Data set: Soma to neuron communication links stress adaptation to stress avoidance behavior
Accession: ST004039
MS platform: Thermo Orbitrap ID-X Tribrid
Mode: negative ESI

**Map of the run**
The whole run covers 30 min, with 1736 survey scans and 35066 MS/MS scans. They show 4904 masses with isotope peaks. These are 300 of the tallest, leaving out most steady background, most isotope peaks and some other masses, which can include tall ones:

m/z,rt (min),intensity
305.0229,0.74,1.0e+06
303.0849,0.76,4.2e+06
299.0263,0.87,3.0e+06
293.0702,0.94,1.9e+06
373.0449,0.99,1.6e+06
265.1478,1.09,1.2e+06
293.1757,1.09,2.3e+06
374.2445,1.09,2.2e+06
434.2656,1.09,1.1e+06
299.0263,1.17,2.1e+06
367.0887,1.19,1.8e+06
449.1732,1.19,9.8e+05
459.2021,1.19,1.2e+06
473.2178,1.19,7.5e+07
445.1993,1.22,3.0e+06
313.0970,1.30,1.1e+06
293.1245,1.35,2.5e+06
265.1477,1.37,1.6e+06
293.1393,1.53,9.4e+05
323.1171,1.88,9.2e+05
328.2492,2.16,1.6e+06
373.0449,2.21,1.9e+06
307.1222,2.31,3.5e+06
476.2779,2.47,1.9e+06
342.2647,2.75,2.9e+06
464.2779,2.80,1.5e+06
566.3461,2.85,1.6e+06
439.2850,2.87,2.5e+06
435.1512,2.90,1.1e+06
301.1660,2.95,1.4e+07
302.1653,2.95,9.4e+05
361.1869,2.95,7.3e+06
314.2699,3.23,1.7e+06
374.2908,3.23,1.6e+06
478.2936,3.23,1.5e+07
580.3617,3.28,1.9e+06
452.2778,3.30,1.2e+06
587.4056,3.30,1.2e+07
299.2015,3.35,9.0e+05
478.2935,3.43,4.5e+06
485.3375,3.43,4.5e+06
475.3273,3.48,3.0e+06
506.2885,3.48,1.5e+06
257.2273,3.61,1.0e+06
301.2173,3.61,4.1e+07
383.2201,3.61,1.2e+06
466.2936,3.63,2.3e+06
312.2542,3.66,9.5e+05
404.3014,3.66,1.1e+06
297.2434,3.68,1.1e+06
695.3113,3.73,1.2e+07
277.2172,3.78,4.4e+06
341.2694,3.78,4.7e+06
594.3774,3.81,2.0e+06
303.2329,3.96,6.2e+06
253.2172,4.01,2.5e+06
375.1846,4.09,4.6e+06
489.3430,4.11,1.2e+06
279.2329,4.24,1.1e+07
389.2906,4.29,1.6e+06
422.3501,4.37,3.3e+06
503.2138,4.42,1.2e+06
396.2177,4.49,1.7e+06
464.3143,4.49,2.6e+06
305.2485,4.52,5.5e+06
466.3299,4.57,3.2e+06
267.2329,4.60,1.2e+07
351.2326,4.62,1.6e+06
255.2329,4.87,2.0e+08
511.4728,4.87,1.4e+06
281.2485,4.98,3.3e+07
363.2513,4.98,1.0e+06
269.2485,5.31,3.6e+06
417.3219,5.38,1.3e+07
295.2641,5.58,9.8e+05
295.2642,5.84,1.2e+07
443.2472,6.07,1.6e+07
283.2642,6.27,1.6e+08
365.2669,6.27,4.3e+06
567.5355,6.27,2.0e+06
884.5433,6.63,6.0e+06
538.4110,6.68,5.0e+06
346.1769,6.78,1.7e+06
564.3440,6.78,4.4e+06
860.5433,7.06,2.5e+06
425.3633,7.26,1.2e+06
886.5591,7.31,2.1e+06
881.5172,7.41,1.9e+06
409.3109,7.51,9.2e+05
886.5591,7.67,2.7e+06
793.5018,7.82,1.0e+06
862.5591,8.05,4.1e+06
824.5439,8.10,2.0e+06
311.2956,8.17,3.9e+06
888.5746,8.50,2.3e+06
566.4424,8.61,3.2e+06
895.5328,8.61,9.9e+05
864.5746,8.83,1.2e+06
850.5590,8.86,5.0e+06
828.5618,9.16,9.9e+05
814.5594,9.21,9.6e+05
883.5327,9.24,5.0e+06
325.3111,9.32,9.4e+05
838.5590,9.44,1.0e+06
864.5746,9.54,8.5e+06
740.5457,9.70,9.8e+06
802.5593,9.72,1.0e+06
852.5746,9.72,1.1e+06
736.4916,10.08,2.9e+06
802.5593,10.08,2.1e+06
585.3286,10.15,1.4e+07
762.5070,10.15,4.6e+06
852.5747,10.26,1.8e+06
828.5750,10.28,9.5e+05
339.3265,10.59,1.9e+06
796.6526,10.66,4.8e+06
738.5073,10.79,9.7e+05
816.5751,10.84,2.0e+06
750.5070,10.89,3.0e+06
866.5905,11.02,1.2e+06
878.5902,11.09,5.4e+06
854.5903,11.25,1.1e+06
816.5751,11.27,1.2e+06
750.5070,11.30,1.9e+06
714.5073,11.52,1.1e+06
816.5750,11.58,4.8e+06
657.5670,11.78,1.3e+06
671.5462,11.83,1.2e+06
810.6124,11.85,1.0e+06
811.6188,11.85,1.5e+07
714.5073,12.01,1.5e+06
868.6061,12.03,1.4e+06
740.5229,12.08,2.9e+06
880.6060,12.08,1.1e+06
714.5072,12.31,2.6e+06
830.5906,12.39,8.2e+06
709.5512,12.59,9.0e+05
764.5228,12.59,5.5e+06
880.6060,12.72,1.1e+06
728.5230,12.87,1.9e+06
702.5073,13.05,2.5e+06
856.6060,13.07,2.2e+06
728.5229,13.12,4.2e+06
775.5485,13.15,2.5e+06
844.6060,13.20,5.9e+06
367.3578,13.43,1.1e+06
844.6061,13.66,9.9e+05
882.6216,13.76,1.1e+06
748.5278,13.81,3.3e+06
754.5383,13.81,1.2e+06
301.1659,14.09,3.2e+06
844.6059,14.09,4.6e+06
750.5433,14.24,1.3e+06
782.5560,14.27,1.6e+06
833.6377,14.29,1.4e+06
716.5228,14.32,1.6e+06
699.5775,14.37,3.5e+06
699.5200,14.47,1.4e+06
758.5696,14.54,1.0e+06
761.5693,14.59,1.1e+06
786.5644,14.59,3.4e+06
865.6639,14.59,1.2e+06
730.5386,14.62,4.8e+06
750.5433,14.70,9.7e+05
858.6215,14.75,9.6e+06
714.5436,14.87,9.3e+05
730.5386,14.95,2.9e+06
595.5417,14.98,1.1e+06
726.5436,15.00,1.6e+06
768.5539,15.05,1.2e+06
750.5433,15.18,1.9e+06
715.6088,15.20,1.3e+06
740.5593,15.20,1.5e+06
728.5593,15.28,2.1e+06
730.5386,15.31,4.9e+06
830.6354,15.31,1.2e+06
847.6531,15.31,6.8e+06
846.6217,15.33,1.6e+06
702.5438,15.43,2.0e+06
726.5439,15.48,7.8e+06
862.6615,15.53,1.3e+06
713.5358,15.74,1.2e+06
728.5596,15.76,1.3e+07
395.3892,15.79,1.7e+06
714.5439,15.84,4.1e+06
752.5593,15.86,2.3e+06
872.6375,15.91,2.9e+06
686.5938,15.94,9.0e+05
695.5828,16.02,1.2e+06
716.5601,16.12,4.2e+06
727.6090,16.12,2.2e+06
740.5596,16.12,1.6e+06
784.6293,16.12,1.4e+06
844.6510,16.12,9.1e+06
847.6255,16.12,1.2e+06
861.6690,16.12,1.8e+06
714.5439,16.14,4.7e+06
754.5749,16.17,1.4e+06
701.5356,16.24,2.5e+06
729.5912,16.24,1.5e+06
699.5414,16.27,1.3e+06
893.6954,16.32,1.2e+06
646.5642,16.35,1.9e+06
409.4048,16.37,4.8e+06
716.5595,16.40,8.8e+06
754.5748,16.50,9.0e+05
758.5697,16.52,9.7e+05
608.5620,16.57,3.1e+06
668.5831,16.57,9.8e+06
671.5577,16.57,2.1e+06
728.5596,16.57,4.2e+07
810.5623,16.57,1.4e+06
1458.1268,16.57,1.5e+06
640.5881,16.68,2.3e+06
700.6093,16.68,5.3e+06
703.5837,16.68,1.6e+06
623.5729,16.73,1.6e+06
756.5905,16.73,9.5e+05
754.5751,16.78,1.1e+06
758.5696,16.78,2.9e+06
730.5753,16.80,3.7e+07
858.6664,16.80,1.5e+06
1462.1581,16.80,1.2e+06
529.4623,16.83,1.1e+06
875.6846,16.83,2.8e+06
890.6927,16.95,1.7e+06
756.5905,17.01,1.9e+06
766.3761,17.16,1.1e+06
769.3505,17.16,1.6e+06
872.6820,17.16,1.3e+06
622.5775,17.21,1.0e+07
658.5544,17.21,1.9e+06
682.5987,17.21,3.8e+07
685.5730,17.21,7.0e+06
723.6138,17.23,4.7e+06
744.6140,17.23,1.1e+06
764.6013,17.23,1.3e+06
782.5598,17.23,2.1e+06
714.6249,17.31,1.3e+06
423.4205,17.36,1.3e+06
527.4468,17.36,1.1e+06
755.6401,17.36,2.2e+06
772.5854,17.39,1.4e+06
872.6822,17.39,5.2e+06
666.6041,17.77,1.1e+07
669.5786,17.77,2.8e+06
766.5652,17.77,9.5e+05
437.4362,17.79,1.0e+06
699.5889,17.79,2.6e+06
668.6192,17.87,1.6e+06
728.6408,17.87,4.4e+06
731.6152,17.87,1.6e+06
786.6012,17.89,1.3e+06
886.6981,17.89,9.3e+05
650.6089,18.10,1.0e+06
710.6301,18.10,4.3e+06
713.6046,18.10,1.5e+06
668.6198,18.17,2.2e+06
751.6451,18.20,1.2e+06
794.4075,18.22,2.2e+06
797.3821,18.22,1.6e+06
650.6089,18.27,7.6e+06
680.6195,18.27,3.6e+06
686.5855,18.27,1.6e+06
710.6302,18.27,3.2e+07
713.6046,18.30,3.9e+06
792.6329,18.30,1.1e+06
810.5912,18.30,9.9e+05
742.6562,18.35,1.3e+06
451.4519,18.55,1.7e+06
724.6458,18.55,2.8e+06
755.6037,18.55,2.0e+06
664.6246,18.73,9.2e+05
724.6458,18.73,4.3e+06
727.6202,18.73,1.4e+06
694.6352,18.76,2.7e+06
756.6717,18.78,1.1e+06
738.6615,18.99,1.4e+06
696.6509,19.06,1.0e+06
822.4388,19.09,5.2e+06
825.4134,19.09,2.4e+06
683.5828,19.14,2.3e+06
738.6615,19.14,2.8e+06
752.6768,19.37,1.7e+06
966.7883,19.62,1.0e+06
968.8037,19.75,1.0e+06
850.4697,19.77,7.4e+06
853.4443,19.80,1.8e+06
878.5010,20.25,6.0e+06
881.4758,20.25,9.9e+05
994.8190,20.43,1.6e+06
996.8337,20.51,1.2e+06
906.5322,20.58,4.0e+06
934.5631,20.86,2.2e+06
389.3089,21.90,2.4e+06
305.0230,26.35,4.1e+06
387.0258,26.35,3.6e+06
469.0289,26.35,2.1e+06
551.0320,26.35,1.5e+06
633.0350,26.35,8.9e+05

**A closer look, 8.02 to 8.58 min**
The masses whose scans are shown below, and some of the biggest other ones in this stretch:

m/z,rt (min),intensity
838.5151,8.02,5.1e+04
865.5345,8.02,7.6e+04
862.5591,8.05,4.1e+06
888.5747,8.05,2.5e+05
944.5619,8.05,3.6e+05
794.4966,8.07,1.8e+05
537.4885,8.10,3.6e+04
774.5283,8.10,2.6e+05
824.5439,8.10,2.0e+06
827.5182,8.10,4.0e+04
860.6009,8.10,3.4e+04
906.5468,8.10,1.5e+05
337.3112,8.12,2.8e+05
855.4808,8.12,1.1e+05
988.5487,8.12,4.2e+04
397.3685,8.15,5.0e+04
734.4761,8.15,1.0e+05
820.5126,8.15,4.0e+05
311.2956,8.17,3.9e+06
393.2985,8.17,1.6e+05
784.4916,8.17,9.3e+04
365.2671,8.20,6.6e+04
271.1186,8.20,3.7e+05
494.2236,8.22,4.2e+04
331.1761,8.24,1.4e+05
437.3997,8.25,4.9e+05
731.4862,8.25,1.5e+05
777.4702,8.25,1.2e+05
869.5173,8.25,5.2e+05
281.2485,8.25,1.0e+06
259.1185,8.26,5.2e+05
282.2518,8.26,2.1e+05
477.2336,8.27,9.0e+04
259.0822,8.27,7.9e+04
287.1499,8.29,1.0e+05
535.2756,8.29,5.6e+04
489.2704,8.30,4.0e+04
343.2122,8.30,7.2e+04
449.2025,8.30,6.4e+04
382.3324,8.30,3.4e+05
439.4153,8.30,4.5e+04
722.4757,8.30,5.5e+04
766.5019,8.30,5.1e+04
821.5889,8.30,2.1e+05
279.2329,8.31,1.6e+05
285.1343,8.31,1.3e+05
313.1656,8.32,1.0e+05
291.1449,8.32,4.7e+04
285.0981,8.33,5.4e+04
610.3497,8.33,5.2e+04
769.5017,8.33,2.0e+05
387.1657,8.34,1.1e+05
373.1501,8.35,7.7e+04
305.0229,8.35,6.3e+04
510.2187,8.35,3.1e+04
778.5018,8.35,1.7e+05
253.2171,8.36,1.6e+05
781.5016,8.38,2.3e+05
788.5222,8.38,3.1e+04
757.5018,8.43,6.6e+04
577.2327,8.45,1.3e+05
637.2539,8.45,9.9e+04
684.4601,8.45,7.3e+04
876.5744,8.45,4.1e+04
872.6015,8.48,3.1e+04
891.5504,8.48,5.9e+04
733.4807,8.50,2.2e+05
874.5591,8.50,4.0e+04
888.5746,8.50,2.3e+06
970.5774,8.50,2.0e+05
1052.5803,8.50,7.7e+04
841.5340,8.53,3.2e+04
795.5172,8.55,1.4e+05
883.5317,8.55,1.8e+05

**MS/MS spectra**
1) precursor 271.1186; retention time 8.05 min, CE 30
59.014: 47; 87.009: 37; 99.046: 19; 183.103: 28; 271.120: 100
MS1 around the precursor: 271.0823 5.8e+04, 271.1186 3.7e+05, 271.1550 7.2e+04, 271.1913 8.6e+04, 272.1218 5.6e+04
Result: Composition C13H19O6-; not identified further.
Peak formulas, by exact mass: 59.014 C2H3O2-; 87.009 C3H3O3-; 99.046 C5H7O2-; 183.103 C10H15O3- (C3H4O3 lost); 271.120 C13H19O6- (precursor)

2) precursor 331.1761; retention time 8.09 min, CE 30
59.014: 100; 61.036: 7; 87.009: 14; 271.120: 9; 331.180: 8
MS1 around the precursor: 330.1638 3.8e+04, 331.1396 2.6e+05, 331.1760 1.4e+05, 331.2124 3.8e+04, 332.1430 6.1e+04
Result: Composition C16H27O7-; not identified further.
Peak formulas, by exact mass: 59.014 C2H3O2-; 87.009 C3H3O3-; 331.180 C16H27O7- (precursor)

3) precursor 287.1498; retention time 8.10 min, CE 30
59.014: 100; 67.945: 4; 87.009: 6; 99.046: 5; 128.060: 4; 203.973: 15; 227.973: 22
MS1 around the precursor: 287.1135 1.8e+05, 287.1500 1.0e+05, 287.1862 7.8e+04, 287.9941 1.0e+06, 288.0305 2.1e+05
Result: Ion formula probably C14H23O6-. The spectrum may be mixed.
Peak formulas, by exact mass: 59.014 C2H3O2-; 87.009 C3H3O3-; 99.046 C5H7O2-

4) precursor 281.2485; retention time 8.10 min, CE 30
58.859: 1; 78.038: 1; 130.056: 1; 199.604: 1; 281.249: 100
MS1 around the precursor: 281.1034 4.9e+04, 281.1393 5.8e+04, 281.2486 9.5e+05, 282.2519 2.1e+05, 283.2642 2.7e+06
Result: Ion formula probably C18H33O2-. This scan alone may not settle the call.

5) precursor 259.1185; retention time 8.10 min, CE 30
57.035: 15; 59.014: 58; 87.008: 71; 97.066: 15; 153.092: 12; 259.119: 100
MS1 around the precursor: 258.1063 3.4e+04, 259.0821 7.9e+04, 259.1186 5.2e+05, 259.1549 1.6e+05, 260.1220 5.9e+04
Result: Composition C12H19O6-; not identified further.
Peak formulas, by exact mass: 57.035 C3H5O-; 59.014 C2H3O2-; 87.008 C3H3O3-; 97.066 C6H9O-; 153.092 C9H13O2-; 259.119 C12H19O6- (precursor)

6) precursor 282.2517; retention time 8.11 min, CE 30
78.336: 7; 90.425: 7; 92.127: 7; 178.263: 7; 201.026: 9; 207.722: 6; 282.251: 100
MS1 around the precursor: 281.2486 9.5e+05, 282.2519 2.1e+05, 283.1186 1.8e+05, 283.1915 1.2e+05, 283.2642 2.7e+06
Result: Ion formula probably C18H33O2-. What was isolated is the M+1 isotope of that ion.

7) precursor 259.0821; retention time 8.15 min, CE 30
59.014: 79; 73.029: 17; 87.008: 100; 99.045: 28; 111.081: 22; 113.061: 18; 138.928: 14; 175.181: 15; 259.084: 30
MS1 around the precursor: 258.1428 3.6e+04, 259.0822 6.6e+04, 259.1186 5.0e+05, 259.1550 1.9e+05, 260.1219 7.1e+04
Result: Composition C11H15O7-; not identified further.
Peak formulas, by exact mass: 59.014 C2H3O2-; 73.029 C3H5O2-; 87.008 C3H3O3-; 99.045 C5H7O2-; 111.081 C7H11O-; 113.061 C6H9O2-; 259.084 C11H15O7- (precursor)

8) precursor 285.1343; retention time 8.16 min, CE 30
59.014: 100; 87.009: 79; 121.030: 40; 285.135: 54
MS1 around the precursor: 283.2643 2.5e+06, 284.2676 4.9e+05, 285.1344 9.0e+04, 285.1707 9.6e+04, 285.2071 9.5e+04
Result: Composition C14H21O6-; not identified further.
Peak formulas, by exact mass: 59.014 C2H3O2-; 87.009 C3H3O3-; 121.030 C7H5O2-; 285.135 C14H21O6- (precursor)

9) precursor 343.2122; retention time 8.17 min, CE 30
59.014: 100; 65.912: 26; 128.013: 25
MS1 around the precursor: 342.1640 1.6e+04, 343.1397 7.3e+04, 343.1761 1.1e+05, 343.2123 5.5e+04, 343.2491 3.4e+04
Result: Composition C18H31O6-; not identified further.
Peak formulas, by exact mass: 59.014 C2H3O2-

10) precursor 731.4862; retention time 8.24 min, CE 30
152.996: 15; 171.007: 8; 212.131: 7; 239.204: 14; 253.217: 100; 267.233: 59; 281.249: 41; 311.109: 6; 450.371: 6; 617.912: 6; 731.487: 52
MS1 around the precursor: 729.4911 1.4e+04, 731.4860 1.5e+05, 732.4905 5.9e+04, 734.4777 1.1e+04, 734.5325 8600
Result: phosphatidylglycerol (or its isomer BMP); PG 16:1_17:1; C39H73O10P; [M-H]-. Double-bond positions are not determined.
Peak formulas, by exact mass: 152.996 C3H6O5P-; 171.007 C3H8O6P-; 253.217 C16H29O2-; 267.233 C17H31O2-; 281.249 C18H33O2-; 731.487 C39H72O10P- (precursor)

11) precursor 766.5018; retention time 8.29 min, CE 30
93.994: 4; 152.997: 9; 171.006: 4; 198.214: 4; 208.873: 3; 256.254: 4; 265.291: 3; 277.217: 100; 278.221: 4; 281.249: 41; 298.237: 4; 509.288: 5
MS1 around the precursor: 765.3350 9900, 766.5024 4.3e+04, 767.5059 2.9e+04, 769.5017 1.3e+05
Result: A weak lead: PS O-36:5, C42H74NO9P, [M-H]-.
Peak formulas, by exact mass: 277.217 C18H29O2-; 281.249 C18H33O2-; 509.288 C24H46O9P-

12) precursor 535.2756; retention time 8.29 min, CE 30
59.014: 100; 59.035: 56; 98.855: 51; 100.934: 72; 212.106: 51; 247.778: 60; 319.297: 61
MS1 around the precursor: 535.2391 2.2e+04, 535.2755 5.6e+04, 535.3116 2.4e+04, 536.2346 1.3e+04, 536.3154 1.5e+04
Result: Ion formula probably C25H43O12-. This ion alone may not settle the call. Much of the strong signal is not assigned to this ion.

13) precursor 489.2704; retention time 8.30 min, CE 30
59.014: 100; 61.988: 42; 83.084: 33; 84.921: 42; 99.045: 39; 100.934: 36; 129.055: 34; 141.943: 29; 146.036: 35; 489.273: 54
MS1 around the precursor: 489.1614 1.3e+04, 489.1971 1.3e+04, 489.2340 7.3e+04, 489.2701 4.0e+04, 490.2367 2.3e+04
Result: Composition C24H41O10-; not identified further. This scan alone may not settle the call. The spectrum may be mixed.

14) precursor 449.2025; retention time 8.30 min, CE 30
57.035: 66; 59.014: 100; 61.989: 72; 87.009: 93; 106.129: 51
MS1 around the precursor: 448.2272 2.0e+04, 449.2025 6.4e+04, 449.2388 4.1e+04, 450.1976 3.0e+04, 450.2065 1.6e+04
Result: Composition C20H33O11-; not identified further. This scan alone may not settle the call.
Peak formulas, by exact mass: 57.035 C3H5O-; 59.014 C2H3O2-; 87.009 C3H3O3-

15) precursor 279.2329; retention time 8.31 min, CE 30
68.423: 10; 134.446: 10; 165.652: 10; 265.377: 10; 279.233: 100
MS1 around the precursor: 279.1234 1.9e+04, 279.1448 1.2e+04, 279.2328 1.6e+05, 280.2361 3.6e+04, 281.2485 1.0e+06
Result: Composition C18H31O2-; not identified further. May be an in-source fragment.

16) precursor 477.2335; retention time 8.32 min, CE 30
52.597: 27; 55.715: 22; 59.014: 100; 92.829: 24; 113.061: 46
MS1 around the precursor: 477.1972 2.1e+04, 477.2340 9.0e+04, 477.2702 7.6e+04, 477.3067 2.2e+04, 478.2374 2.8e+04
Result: Composition C22H37O11-; not identified further. This scan alone may not settle the call. The spectrum may be mixed.
Peak formulas, by exact mass: 59.014 C2H3O2-; 113.061 C6H9O2-

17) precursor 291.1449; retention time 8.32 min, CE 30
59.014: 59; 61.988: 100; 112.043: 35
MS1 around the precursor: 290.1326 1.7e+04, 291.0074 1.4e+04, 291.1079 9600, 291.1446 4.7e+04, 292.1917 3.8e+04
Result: Ion formula probably C13H23O7-. This ion alone may not settle the call. Much of the strong signal is not assigned to this ion.

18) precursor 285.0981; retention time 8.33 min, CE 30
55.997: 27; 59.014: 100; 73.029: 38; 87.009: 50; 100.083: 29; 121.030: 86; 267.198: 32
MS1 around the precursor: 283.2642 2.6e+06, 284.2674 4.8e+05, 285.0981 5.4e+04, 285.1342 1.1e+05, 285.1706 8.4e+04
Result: Ion formula probably C13H17O7-. This scan alone may not settle the call. The spectrum may be mixed.
Peak formulas, by exact mass: 59.014 C2H3O2-; 73.029 C3H5O2-; 87.009 C3H3O3-; 121.030 C7H5O2-

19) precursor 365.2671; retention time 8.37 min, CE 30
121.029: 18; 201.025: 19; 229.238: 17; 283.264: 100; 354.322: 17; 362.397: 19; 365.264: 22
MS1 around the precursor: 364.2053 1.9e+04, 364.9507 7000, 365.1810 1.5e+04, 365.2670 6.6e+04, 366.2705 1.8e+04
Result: Ion formula probably C20H38NaO4-. This ion alone may not settle the call.
Peak formulas, by exact mass: 283.264 C18H35O2- (C2H3NaO2 lost); 365.264 C20H38NaO4- (precursor)

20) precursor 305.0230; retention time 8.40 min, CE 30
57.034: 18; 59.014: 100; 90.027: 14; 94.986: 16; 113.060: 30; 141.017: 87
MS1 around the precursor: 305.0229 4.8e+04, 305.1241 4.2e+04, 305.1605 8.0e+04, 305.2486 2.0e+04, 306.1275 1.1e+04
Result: Probably not a sample metabolite as such: salt cluster ion, C8H12O8Na3-. The spectrum may be mixed.

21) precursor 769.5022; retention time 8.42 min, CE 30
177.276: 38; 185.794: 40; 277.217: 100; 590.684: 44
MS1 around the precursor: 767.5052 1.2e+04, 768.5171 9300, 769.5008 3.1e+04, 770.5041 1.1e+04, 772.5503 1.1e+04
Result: Ion formula probably C42H74O10P-. Much of the strong signal is not assigned to this ion.

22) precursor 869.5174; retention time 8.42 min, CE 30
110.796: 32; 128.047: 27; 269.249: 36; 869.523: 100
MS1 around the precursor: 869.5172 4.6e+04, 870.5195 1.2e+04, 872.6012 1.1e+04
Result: Ion C46H78O13P-, likely [M-H]- of C46H79O13P; structure open. This scan alone may not settle the call.
Peak formulas, by exact mass: 269.249 C17H33O2-; 869.523 C46H78O13P- (precursor)

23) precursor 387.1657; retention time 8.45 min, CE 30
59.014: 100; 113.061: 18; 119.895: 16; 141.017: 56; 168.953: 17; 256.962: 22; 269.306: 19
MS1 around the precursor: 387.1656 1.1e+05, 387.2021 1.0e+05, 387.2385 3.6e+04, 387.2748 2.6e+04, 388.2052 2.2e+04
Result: Composition C18H27O9-; not identified further. This scan alone may not settle the call. The spectrum may be mixed.

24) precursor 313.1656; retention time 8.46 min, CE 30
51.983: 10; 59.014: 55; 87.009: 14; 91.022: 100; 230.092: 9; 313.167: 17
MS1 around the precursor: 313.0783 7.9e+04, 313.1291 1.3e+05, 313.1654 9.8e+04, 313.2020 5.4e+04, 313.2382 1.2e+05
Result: Ion formula probably C16H25O6-. This scan alone may not settle the call. The spectrum may be mixed.

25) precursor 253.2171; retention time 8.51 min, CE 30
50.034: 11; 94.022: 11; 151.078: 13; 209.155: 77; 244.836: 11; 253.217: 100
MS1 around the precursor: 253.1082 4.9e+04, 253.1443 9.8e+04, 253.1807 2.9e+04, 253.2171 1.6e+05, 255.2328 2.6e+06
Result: Ion C16H29O2-, likely [M-H]- of C16H30O2; structure open. The spectrum may be mixed.
Peak formulas, by exact mass: 209.155 C13H21O2- (C3H8 lost); 253.217 C16H29O2- (precursor)

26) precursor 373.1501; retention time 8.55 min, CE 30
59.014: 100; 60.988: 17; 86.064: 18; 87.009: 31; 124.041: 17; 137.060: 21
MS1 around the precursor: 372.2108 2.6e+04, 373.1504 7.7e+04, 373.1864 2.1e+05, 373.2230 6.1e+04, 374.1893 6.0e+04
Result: Composition C17H25O9-; not identified further. This scan alone may not settle the call. The spectrum may be mixed.
Peak formulas, by exact mass: 59.014 C2H3O2-; 87.009 C3H3O3-; 137.060 C8H9O2-

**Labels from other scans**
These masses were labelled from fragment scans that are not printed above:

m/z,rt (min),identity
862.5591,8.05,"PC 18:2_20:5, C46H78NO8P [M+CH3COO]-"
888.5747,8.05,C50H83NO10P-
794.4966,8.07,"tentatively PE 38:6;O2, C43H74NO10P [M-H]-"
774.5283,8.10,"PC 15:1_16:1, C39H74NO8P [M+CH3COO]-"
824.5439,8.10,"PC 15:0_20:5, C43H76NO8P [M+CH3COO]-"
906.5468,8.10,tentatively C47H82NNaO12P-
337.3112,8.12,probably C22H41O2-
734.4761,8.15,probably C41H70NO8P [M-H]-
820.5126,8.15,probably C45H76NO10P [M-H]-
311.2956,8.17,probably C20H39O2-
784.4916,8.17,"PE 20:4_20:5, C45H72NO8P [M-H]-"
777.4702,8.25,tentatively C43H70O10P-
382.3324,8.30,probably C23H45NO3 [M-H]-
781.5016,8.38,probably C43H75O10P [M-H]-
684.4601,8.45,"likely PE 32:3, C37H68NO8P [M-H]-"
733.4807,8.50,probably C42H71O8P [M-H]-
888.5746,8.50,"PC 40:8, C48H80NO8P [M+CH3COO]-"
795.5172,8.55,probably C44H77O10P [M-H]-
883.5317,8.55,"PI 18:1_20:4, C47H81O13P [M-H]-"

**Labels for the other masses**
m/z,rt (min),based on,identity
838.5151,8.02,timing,probably [M+Cl]- of the molecule that gives 862.5591 (PC 18:2_20:5)
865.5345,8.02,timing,probably [M+NO3]- of the molecule that gives 862.5591 (PC 18:2_20:5)
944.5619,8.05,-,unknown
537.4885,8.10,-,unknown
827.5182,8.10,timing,probably [M+NO3]- of the molecule that gives 824.5439 (PC 15:0_20:5)
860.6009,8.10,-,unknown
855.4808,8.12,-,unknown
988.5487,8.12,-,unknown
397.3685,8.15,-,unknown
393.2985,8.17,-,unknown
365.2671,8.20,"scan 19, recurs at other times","tentatively C20H38NaO4- (perhaps background, or a peak's tail)"
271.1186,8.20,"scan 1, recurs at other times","C13H19O6- (perhaps background, or a peak's tail)"
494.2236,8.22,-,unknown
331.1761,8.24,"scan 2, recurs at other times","C16H27O7- (perhaps background, or a peak's tail)"
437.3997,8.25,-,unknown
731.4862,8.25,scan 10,"PG 16:1_17:1 or its isomer BMP, C39H73O10P [M-H]-"
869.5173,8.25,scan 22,probably C46H79O13P [M-H]-
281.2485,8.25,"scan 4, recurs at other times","tentatively C18H33O2- (perhaps background, or a peak's tail)"
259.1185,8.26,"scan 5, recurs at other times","C12H19O6- (perhaps background, or a peak's tail)"
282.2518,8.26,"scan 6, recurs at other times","perhaps an isotope peak of C18H33O2- (perhaps background, or a peak's tail)"
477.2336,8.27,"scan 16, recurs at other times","probably C22H37O11- (the spectrum may be mixed) (perhaps background, or a peak's tail)"
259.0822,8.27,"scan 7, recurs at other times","C11H15O7- (perhaps background, or a peak's tail)"
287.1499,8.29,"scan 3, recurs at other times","tentatively C14H23O6- (the spectrum may be mixed) (perhaps background, or a peak's tail)"
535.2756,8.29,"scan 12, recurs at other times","tentatively C25H43O12- (the spectrum may be mixed) (perhaps background, or a peak's tail)"
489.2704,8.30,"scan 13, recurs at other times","probably C24H41O10- (the spectrum may be mixed) (perhaps background, or a peak's tail)"
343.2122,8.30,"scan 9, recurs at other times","C18H31O6- (perhaps background, or a peak's tail)"
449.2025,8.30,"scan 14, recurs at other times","probably C20H33O11- (perhaps background, or a peak's tail)"
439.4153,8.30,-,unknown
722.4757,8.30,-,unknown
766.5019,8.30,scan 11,"tentatively PS O-36:5, C42H74NO9P [M-H]-"
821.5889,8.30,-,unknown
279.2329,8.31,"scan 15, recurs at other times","probably C18H31O2- (perhaps background, or a peak's tail)"
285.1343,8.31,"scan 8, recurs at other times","C14H21O6- (perhaps background, or a peak's tail)"
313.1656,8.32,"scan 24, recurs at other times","tentatively C16H25O6- (the spectrum may be mixed) (perhaps background, or a peak's tail)"
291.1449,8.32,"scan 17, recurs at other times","tentatively C13H23O7- (the spectrum may be mixed) (perhaps background, or a peak's tail)"
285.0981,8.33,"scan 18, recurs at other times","tentatively C13H17O7- (the spectrum may be mixed) (perhaps background, or a peak's tail)"
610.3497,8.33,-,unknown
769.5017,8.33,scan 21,tentatively C42H74O10P- (the spectrum may be mixed)
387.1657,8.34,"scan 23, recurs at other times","probably C18H27O9- (the spectrum may be mixed) (perhaps background, or a peak's tail)"
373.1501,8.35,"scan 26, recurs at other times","probably C17H25O9- (the spectrum may be mixed) (perhaps background, or a peak's tail)"
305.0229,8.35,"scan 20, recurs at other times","probably a salt cluster ion (perhaps background, or a peak's tail)"
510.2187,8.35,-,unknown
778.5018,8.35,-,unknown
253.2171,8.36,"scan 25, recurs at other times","probably C16H30O2 [M-H]- (the spectrum may be mixed) (perhaps background, or a peak's tail)"
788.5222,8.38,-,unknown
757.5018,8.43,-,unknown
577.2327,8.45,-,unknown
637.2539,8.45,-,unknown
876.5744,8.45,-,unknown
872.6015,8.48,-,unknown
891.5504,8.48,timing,probably [M+NO3]- of the molecule that gives 888.5746 (PC 40:8)
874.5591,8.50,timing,probably [M+HCOO]- of the molecule that gives 888.5746 (PC 40:8)
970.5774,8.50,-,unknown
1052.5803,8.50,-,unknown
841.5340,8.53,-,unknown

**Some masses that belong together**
- At 8.05 min, 3 masses probably come from one molecule, PC 18:2_20:5 (C46H78NO8P): 862.5591 [M+CH3COO]-, 838.5151 [M+Cl]- and 865.5345 [M+NO3]-.
- At 8.10 min, 2 masses probably come from one molecule, PC 15:0_20:5 (C43H76NO8P): 824.5439 [M+CH3COO]- and 827.5182 [M+NO3]-.
- At 8.50 min, 3 masses probably come from one molecule, PC 40:8 (C48H80NO8P): 888.5746 [M+CH3COO]-, 874.5591 [M+HCOO]- and 891.5504 [M+NO3]-.